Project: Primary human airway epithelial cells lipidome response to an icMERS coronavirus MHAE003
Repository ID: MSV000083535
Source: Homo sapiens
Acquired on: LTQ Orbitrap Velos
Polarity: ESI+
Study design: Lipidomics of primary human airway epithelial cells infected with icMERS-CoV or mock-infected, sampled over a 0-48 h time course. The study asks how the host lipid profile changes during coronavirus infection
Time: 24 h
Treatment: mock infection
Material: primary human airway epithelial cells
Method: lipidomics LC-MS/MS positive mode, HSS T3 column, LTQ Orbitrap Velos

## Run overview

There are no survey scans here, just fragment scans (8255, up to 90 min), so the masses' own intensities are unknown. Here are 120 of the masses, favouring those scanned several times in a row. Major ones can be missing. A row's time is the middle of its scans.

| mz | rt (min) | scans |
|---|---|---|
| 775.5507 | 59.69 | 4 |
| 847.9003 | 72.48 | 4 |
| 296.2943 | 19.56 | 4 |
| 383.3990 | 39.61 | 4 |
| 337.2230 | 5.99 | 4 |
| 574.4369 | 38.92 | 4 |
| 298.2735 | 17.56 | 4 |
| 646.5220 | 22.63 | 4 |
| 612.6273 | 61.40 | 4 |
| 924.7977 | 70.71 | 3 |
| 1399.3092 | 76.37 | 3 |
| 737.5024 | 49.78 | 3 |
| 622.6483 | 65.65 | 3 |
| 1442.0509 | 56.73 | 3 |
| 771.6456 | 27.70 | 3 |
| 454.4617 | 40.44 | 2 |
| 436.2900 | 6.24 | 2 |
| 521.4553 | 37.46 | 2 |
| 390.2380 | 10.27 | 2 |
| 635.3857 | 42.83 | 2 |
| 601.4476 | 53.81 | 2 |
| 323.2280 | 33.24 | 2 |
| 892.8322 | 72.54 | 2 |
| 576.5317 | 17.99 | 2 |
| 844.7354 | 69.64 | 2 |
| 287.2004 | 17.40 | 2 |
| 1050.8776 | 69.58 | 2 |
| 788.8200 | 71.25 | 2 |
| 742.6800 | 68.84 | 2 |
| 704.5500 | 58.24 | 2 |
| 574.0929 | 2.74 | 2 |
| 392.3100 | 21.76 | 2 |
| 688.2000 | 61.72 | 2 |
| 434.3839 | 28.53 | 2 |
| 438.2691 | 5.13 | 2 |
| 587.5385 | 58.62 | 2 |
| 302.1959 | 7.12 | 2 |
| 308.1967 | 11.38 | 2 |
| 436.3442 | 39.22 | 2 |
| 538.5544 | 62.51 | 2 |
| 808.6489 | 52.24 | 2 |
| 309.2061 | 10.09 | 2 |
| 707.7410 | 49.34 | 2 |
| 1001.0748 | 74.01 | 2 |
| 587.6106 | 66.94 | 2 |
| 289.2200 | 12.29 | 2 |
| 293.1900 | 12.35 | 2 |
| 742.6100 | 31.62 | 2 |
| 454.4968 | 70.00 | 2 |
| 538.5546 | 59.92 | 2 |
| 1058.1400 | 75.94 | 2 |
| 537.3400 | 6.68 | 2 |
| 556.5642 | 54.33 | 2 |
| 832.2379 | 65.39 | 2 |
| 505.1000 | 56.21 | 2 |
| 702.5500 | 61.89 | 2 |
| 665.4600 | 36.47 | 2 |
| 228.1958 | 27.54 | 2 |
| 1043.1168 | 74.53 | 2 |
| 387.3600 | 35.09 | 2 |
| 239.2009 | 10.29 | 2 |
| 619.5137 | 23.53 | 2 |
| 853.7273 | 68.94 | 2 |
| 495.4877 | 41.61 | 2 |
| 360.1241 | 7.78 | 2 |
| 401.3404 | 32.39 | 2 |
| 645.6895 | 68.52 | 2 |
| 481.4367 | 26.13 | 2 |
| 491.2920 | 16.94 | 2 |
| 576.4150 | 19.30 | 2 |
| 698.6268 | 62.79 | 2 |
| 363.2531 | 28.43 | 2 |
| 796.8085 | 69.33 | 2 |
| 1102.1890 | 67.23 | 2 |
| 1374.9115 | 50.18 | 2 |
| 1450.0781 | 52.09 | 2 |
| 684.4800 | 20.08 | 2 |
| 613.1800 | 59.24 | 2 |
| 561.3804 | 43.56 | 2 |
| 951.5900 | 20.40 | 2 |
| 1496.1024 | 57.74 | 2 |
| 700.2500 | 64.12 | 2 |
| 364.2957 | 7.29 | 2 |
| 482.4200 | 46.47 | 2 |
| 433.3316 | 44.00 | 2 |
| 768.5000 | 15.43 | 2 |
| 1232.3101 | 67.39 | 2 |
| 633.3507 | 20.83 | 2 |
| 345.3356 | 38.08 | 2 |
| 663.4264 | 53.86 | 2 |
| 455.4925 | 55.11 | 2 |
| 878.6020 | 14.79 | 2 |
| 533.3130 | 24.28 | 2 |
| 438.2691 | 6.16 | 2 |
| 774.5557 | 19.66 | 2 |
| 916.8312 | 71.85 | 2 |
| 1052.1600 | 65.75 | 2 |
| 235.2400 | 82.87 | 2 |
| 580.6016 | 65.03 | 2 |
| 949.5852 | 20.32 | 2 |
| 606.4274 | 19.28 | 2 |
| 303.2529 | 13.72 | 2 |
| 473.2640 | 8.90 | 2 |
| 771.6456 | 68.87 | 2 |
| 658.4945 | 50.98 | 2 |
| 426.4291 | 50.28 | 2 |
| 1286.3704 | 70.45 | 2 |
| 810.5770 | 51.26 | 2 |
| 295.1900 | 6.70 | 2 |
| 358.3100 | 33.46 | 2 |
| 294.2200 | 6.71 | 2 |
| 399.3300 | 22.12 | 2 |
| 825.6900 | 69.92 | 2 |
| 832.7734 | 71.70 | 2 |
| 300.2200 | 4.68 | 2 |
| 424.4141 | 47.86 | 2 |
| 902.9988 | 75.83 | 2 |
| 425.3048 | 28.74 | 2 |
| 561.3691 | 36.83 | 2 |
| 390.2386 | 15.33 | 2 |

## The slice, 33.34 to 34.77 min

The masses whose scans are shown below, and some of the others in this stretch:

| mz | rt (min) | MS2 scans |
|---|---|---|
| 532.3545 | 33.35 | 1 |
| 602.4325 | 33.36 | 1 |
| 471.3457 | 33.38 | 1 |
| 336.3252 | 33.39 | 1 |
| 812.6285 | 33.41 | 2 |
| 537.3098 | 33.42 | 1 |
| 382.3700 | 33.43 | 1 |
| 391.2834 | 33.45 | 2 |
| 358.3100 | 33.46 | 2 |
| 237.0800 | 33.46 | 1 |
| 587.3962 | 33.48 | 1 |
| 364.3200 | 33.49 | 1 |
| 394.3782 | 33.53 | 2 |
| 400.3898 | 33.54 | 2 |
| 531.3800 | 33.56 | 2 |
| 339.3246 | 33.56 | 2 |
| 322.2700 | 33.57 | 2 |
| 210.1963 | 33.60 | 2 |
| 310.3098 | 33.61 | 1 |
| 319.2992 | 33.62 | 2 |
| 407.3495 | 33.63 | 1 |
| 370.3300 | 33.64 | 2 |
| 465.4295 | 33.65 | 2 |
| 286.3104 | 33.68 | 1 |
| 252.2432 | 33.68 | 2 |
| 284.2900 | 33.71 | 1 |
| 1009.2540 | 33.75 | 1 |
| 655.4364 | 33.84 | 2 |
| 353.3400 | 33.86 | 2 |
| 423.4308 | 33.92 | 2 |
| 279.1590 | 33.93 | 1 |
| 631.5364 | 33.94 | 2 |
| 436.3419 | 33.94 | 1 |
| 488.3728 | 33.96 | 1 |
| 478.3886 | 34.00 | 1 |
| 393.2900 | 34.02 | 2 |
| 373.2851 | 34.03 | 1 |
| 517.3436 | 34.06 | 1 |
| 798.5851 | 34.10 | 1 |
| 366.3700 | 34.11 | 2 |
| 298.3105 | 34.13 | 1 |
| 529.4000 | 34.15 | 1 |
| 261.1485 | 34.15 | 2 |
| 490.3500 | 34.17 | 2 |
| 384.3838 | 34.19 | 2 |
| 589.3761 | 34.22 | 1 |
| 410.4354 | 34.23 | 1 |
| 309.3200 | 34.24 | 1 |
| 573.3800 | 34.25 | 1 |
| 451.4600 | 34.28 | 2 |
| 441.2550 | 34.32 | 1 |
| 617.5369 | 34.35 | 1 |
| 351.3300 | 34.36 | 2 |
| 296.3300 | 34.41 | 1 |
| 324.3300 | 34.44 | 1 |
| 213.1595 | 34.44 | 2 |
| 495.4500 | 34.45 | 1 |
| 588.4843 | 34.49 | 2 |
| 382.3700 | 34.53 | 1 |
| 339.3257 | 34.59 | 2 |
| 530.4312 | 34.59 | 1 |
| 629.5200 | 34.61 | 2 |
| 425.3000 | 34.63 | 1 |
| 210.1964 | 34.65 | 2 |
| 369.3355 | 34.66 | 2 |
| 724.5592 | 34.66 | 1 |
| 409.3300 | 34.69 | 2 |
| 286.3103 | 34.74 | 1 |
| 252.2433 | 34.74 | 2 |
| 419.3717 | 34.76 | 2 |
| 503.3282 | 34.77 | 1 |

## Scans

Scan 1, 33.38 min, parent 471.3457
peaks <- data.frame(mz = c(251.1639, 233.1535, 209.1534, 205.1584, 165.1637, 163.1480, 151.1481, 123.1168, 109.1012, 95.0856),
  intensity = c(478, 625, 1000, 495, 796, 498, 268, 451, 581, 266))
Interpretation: Likely formula C30H46O4 ([M+H]+, ion C30H47O4+). Estimated probability 0.81.
Annotated peaks: 95.0856: C7H11+ | 109.1012: C8H13+ | 123.1168: C9H15+ | 151.1481: C11H19+ | 163.1480: C12H19+ | 165.1637: C12H21+ | 205.1584: C14H21O+ | 209.1534: C13H21O2+ | 233.1535: C15H21O2+ | 251.1639: C15H23O3+

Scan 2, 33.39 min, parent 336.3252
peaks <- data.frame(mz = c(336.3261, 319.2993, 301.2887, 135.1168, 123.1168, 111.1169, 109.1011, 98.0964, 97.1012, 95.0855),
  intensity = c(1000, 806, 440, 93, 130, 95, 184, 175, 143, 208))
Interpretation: Composition C22H42NO+; not identified further. Estimated probability 0.99.
Annotated peaks: 95.0855: C7H11+ | 97.1012: C7H13+ | 98.0964: C6H12N+ | 109.1011: C8H13+ | 111.1169: C8H15+ | 123.1168: C9H15+ | 135.1168: C10H15+ | 301.2887: C22H37+ (loss of H2O + NH3) | 319.2993: C22H39O+ (loss of NH3) | 336.3261: C22H42NO+ (precursor)

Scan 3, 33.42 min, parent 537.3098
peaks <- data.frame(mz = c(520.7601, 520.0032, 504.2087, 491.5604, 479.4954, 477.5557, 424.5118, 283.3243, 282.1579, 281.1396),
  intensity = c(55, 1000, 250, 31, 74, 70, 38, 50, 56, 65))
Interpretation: Likely siloxane background ion. A better scan would help confirm this. Estimated probability 0.93.

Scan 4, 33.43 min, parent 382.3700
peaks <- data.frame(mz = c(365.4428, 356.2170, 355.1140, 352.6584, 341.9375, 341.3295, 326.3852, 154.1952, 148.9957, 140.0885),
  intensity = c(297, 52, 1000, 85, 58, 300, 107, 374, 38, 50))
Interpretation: Best ion formula, uncertain: C24H48NO2+. A better scan would help confirm this. Some main peaks are unassigned, so the spectrum may be mixed.

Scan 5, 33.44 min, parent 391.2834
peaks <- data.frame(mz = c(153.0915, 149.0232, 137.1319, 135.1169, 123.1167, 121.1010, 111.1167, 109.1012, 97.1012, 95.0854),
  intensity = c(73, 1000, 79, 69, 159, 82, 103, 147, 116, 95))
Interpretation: Likely formula C24H38O4 ([M+H]+, ion C24H39O4+). Estimated probability 1.00.
Candidates for C24H38O4 [M+H]+, with the chance of each: Diisooctyl phthalate, CC(C)CCCCCOC(=O)c1ccccc1C(=O)OCCCCCC(C)C 5% | Dioctyl Phthalate, CCCCCCCCOC(=O)c1ccccc1C(=O)OCCCCCCCC 5% | bis(ethylhexyl)phthalate, CCCCCC(CC)OC(=O)c1ccccc1C(=O)OC(CC)CCCCC 3% | 2-(14-methylpentadecoxycarbonyl)benzoic acid, CC(C)CCCCCCCCCCCCCOC(=O)c1ccccc1C(=O)O 3% | not listed 84%
Annotated peaks: 95.0854: C7H11+ | 97.1012: C7H13+ | 109.1012: C8H13+ | 111.1167: C8H15+ | 121.1010: C9H13+ | 123.1167: C9H15+ | 135.1169: C10H15+ | 137.1319: C10H17+ | 149.0232: C8H5O3+ | 153.0915: C9H13O2+

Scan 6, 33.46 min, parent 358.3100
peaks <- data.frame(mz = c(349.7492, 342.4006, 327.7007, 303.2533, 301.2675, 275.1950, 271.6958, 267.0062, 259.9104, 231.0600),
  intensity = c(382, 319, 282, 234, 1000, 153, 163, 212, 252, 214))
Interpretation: Best ion formula, uncertain: C22H41NNaO+. This ion alone may not settle the call. Some main peaks are unassigned, so the spectrum may be mixed.

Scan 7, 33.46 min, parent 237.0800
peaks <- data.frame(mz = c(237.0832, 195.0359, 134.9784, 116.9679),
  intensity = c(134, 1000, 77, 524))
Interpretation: Best ion formula, uncertain: C10H13N4OS+. A better scan would help confirm this. Some main peaks are unassigned, so the spectrum may be mixed.

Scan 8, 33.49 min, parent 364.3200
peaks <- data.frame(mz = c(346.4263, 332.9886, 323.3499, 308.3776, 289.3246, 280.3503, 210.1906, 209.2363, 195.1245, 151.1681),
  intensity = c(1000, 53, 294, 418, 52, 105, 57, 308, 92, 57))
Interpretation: Best ion formula, uncertain: C23H42NO2+. Some main peaks are unassigned, so the spectrum may be mixed.

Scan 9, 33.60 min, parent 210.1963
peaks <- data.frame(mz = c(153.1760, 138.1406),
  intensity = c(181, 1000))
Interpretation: Likely formula C12H23N3 ([M+H]+, ion C12H24N3+). A better scan would help confirm this. Estimated probability 0.79.

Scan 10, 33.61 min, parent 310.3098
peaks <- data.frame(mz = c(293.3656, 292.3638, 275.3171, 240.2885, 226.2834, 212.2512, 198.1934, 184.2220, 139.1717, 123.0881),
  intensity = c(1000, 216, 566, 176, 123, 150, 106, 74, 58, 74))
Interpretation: Best ion formula, uncertain: C20H40NO+. Some main peaks are unassigned, so the spectrum may be mixed.

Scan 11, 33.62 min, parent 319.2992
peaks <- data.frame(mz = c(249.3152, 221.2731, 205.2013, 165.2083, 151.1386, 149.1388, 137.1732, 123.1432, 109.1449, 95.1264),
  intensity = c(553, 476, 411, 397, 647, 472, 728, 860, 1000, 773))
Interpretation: Composition C22H39O+; not identified further. A better scan would help confirm this. Some main peaks are unassigned, so the spectrum may be mixed.

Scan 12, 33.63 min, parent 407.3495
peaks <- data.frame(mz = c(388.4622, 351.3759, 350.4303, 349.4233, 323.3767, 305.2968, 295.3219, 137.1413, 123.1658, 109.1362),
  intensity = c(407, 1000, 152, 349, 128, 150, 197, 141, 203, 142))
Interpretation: Best ion formula, uncertain: C24H48NaO3+. A better scan would help confirm this. Some main peaks are unassigned, so the spectrum may be mixed.

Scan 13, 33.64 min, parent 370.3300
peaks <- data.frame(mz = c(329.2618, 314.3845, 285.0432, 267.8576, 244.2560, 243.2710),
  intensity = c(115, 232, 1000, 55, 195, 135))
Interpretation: Best ion formula, uncertain: C22H44NO3+. A better scan would help confirm this. Some main peaks are unassigned, so the spectrum may be mixed.

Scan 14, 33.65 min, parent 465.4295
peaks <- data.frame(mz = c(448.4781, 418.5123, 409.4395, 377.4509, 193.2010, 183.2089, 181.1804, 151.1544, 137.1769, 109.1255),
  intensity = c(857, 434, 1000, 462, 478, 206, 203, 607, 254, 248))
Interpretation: Composition C30H57O3+; not identified further. A better scan would help confirm this.

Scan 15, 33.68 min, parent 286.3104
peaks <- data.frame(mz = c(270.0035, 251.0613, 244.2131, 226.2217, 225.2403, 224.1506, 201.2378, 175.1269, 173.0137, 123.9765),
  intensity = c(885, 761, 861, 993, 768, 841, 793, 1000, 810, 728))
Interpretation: Best ion formula, uncertain: C18H40NO+. Some main peaks are unassigned, so the spectrum may be mixed.

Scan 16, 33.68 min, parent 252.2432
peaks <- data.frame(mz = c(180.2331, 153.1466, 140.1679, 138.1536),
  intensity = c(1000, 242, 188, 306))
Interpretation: Composition C15H30N3+; not identified further. A better scan would help confirm this. Some main peaks are unassigned, so the spectrum may be mixed.

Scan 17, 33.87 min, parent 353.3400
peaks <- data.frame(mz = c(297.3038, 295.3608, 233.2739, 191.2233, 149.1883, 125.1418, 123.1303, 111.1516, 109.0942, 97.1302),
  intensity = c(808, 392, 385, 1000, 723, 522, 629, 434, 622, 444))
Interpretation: Composition C23H45O2+; not identified further. A better scan would help confirm this. Some main peaks are unassigned, so the spectrum may be mixed.

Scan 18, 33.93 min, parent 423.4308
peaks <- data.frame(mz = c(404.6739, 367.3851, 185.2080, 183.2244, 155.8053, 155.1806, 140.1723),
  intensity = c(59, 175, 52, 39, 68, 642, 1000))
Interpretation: Best ion formula, uncertain: C27H55N2O+. A better scan would help confirm this. Some main peaks are unassigned, so the spectrum may be mixed.

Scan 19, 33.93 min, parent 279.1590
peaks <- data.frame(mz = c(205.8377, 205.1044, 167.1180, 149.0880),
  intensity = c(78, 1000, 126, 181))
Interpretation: Best ion formula, uncertain: C16H23O4+. A better scan would help confirm this. Some main peaks are unassigned, so the spectrum may be mixed.

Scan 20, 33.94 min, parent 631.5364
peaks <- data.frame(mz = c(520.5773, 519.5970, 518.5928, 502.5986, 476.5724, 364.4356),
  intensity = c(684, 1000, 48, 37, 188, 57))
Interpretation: Likely inorganic or metal-containing ion. A better scan would help confirm this. Estimated probability 0.78.

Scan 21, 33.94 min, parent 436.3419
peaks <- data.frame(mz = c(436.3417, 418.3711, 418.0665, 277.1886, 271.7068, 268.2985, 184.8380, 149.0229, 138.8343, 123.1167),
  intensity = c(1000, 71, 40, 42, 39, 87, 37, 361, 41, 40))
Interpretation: Best ion formula, uncertain: C26H46NO4+. Estimated probability 0.74.
Annotated peaks: 123.1167: C9H15+ | 149.0229: C8H5O3+ | 268.2985: C18H38N+ | 436.3417: C26H46NO4+ (precursor)

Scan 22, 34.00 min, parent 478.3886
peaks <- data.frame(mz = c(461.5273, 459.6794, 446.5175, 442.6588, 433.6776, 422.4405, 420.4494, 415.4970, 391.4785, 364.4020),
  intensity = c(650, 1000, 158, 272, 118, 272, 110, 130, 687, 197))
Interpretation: Best ion formula, uncertain: C29H52NO4+. A better scan would help confirm this.

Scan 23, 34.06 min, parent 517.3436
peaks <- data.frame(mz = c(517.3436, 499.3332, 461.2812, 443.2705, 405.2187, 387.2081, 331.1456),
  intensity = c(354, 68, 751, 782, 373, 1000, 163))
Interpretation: Tentative formulas, best first: C31H50O4P+, score 0.47; C33H45N2O3+, score 0.12. Mass differences fit C4H8 to 461.2812.

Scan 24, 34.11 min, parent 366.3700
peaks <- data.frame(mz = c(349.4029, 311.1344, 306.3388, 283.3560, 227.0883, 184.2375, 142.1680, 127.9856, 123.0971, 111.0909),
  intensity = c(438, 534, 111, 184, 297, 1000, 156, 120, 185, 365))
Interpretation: Composition C24H48NO+; not identified further. A better scan would help confirm this. Some main peaks are unassigned, so the spectrum may be mixed.

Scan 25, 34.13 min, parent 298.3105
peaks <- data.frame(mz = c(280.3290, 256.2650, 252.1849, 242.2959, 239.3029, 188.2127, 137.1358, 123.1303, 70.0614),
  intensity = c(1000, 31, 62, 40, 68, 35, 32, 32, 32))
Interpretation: Best ion formula, uncertain: C19H40NO+. Some main peaks are unassigned, so the spectrum may be mixed.

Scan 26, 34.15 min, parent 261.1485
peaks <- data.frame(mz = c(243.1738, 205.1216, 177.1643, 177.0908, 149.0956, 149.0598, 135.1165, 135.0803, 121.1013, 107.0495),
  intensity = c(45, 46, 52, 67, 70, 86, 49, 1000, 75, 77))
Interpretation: Composition C16H21O3+; not identified further. Estimated probability 0.99.
Annotated peaks: 107.0495: C7H7O+ | 121.1013: C9H13+ | 135.0803: C9H11O+ | 135.1165: C10H15+ | 149.0598: C9H9O2+ | 149.0956: C10H13O+ | 177.0908: C11H13O2+ (loss of C5H8O) | 177.1643: C13H21+ (loss of C3O3) | 205.1216: C13H17O2+ (loss of C3H4O)

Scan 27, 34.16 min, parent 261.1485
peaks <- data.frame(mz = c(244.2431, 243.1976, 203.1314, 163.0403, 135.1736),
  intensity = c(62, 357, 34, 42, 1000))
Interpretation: Composition C16H21O3+; not identified further. A better scan would help confirm this. Some main peaks are unassigned, so the spectrum may be mixed.

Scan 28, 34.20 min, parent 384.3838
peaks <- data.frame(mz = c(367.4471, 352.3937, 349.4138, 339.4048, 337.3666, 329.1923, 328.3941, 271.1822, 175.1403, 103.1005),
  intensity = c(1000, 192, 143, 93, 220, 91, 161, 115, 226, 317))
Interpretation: Best ion formula, uncertain: C24H50NO2+.

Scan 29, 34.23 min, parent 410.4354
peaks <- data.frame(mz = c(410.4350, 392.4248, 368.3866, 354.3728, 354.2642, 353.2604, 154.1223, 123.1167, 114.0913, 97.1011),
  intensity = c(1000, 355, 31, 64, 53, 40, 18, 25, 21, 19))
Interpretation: Likely formula C27H55NO ([M+H]+, ion C27H56NO+). Estimated probability 0.86.
Annotated peaks: 97.1011: C7H13+ | 114.0913: C6H12NO+ | 123.1167: C9H15+ | 354.3728: C23H48NO+ (loss of C4H8) | 368.3866: C24H50NO+ (loss of C3H6) | 392.4248: C27H54N+ (loss of H2O) | 410.4350: C27H56NO+ (precursor)

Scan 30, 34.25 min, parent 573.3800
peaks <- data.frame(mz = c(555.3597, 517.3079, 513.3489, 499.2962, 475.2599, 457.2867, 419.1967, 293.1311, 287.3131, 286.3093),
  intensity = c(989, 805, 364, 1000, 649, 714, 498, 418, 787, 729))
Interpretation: Not annotated.

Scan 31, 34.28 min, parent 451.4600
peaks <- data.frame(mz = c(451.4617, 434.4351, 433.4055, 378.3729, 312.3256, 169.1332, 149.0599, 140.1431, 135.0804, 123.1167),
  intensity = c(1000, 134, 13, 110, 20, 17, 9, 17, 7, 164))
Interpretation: Likely formula C29H58N2O ([M+H]+, ion C29H59N2O+). Estimated probability 0.89.
Candidates for C29H58N2O [M+H]+, with the chance of each: CCCCCCCCCCCCCCCCCCCC(=O)NC1CC(C)(C)NC(C)(C)C1 (in silico) 19% | not listed 81%
Annotated peaks: 123.1167: C9H15+ | 135.0804: C9H11O+ | 140.1431: C9H18N+ | 169.1332: C9H17N2O+ | 312.3256: C20H42NO+ | 378.3729: C25H48NO+ (loss of C4H11N) | 434.4351: C29H56NO+ (loss of NH3) | 451.4617: C29H59N2O+ (precursor)

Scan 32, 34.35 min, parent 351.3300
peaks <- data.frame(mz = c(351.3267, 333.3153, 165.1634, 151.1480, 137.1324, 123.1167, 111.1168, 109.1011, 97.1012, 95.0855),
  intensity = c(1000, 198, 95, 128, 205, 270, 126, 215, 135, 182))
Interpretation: By mass alone: 151.1480 C11H19+, 137.1324 C10H17+, 123.1167 C9H15+, 111.1168 C8H15+, 109.1011 C8H13+, 97.1012 C7H13+, 95.0855 C7H11+.

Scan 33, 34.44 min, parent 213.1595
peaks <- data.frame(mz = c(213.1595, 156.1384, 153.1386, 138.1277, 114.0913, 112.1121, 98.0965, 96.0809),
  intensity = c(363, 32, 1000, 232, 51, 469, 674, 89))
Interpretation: Likely formula C11H20N2O2 ([M+H]+, ion C11H21N2O2+). Estimated probability 0.90.
Annotated peaks: 96.0809: C6H10N+ | 98.0965: C6H12N+ | 112.1121: C7H14N+ | 114.0913: C6H12NO+ (loss of C5H9NO) | 138.1277: C9H16N+ (loss of C2H5NO2) | 153.1386: C9H17N2+ (loss of C2H4O2) | 213.1595: C11H21N2O2+ (precursor)

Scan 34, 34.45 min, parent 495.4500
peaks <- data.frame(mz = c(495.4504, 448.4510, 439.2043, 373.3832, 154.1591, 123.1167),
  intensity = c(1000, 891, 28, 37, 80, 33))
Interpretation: Tentative formulas, best first: C30H59N2O3+, score 0.53. Top candidate: [M+H]+ of C30H58N2O3. If C30H59N2O3+: assigned ions: 373.3832 C27H49+, 154.1591 C10H20N+.

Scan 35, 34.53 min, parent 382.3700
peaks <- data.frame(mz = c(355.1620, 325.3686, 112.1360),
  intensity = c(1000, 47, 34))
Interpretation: Best ion formula, uncertain: C24H48NO2+. A better scan would help confirm this. Some main peaks are unassigned, so the spectrum may be mixed.

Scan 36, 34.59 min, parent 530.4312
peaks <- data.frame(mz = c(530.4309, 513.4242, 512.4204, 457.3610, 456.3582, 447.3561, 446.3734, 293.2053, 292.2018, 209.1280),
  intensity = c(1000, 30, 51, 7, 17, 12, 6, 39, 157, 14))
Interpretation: Likely formula C32H55N3O3 ([M+H]+, ion C32H56N3O3+). Estimated probability 0.82.
Candidates for C32H55N3O3 [M+H]+, with the chance of each: CCCCCCCCCCCCCCCC(=O)Nc1cc(NC(=O)C(C)(C)C)cc(NC(=O)C(C)(C)C)c1 (in silico) 17% | not listed 83%
Annotated peaks: 209.1280: C11H17N2O2+ | 292.2018: C16H26N3O2+ | 446.3734: C27H48N3O2+ (loss of C5H8O) | 447.3561: C27H47N2O3+ (loss of C5H9N) | 456.3582: C28H46N3O2+ (loss of C4H10O) | 512.4204: C32H54N3O2+ (loss of H2O) | 530.4309: C32H56N3O3+ (precursor)

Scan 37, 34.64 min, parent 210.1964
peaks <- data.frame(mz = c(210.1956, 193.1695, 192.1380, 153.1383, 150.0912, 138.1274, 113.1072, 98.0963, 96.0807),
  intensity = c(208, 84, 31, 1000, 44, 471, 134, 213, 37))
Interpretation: Likely formula C12H23N3 ([M+H]+, ion C12H24N3+). Estimated probability 0.85.
Annotated peaks: 98.0963: C6H12N+ | 113.1072: C6H13N2+ (loss of C6H11N) | 138.1274: C9H16N+ (loss of C3H8N2) | 153.1383: C9H17N2+ (loss of C3H7N) | 193.1695: C12H21N2+ (loss of NH3) | 210.1956: C12H24N3+ (precursor)

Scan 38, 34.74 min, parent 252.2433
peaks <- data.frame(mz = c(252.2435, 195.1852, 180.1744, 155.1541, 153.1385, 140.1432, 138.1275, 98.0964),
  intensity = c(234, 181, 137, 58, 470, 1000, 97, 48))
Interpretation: Likely formula C15H29N3 ([M+H]+, ion C15H30N3+). Estimated probability 0.98.
Annotated peaks: 98.0964: C6H12N+ | 138.1275: C9H16N+ | 140.1432: C9H18N+ | 153.1385: C9H17N2+ (loss of C6H13N) | 155.1541: C9H19N2+ (loss of C6H11N) | 180.1744: C12H22N+ (loss of C3H8N2) | 195.1852: C12H23N2+ (loss of C3H7N) | 252.2435: C15H30N3+ (precursor)

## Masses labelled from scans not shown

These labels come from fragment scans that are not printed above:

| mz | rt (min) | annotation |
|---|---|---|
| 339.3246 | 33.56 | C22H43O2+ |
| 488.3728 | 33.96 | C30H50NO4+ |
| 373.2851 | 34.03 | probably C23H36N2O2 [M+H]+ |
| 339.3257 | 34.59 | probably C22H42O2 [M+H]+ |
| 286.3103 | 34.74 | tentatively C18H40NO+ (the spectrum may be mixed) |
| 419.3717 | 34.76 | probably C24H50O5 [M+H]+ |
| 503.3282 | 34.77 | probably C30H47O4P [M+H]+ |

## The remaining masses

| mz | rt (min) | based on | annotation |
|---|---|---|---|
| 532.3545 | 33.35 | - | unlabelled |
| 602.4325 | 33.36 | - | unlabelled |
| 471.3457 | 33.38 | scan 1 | probably C30H46O4 [M+H]+ |
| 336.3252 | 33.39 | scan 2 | C22H42NO+ |
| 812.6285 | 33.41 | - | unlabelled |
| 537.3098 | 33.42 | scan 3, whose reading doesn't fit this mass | unlabelled |
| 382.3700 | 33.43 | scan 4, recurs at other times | tentatively C24H48NO2+ (the spectrum may be mixed) (perhaps background, or a peak's tail) |
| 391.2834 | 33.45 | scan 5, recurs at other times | probably C24H38O4 [M+H]+ (perhaps background, or a peak's tail) |
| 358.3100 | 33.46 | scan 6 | tentatively C22H41NNaO+ (the spectrum may be mixed) |
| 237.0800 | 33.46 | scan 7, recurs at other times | tentatively C10H13N4OS+ (the spectrum may be mixed) (perhaps background, or a peak's tail) |
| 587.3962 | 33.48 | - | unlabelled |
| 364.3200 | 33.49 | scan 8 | tentatively C23H42NO2+ (the spectrum may be mixed) |
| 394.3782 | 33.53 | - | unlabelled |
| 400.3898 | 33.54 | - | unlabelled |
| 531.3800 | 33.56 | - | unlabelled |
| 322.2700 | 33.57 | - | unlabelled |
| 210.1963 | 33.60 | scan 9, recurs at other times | probably C12H23N3 [M+H]+ (perhaps background, or a peak's tail) |
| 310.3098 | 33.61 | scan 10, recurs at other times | tentatively C20H40NO+ (the spectrum may be mixed) (perhaps background, or a peak's tail) |
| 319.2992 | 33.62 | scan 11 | probably C22H39O+ (the spectrum may be mixed) |
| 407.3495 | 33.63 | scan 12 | tentatively C24H48NaO3+ (the spectrum may be mixed) |
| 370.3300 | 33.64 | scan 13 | tentatively C22H44NO3+ (the spectrum may be mixed) |
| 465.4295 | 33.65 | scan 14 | probably C30H57O3+ |
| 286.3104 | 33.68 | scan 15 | tentatively C18H40NO+ (the spectrum may be mixed) |
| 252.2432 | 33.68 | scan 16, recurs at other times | probably C15H30N3+ (the spectrum may be mixed) (perhaps background, or a peak's tail) |
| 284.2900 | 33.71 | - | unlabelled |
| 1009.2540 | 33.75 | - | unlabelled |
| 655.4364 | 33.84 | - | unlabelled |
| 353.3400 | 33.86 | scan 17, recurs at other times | probably C23H45O2+ (the spectrum may be mixed) (perhaps background, or a peak's tail) |
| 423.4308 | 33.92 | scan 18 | tentatively C27H55N2O+ (the spectrum may be mixed) |
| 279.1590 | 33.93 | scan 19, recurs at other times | tentatively C16H23O4+ (the spectrum may be mixed) (perhaps background, or a peak's tail) |
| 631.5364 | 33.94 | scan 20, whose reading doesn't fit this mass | unlabelled |
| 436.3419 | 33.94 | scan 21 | tentatively C26H46NO4+ |
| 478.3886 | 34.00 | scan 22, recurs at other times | tentatively C29H52NO4+ (perhaps background, or a peak's tail) |
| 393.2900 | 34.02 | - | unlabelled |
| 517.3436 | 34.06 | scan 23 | unlabelled |
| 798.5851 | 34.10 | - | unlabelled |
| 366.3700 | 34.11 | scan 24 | probably C24H48NO+ (the spectrum may be mixed) |
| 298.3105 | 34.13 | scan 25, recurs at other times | tentatively C19H40NO+ (the spectrum may be mixed) (perhaps background, or a peak's tail) |
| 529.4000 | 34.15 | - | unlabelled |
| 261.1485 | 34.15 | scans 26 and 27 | C16H21O3+ |
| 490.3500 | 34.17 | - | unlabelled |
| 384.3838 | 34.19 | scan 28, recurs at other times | tentatively C24H50NO2+ (perhaps background, or a peak's tail) |
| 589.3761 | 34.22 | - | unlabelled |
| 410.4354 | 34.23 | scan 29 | probably C27H55NO [M+H]+ |
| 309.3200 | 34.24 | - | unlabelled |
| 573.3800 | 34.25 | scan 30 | unlabelled |
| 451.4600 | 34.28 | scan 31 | probably C29H58N2O [M+H]+ |
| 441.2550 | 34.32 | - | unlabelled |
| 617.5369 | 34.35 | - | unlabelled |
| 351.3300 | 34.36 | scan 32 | unlabelled |
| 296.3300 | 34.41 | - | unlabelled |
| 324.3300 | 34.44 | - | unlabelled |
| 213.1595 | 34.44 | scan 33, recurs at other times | probably C11H20N2O2 [M+H]+ (perhaps background, or a peak's tail) |
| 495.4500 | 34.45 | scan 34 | unlabelled |
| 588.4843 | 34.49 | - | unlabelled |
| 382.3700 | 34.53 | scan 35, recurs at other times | tentatively C24H48NO2+ (the spectrum may be mixed) (perhaps background, or a peak's tail) |
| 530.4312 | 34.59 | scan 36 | probably C32H55N3O3 [M+H]+ |
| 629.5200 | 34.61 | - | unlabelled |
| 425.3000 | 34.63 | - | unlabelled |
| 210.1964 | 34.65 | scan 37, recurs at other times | probably C12H23N3 [M+H]+ (perhaps background, or a peak's tail) |
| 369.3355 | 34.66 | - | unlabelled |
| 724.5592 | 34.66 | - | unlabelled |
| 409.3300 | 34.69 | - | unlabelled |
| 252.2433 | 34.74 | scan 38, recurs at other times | probably C15H29N3 [M+H]+ (perhaps background, or a peak's tail) |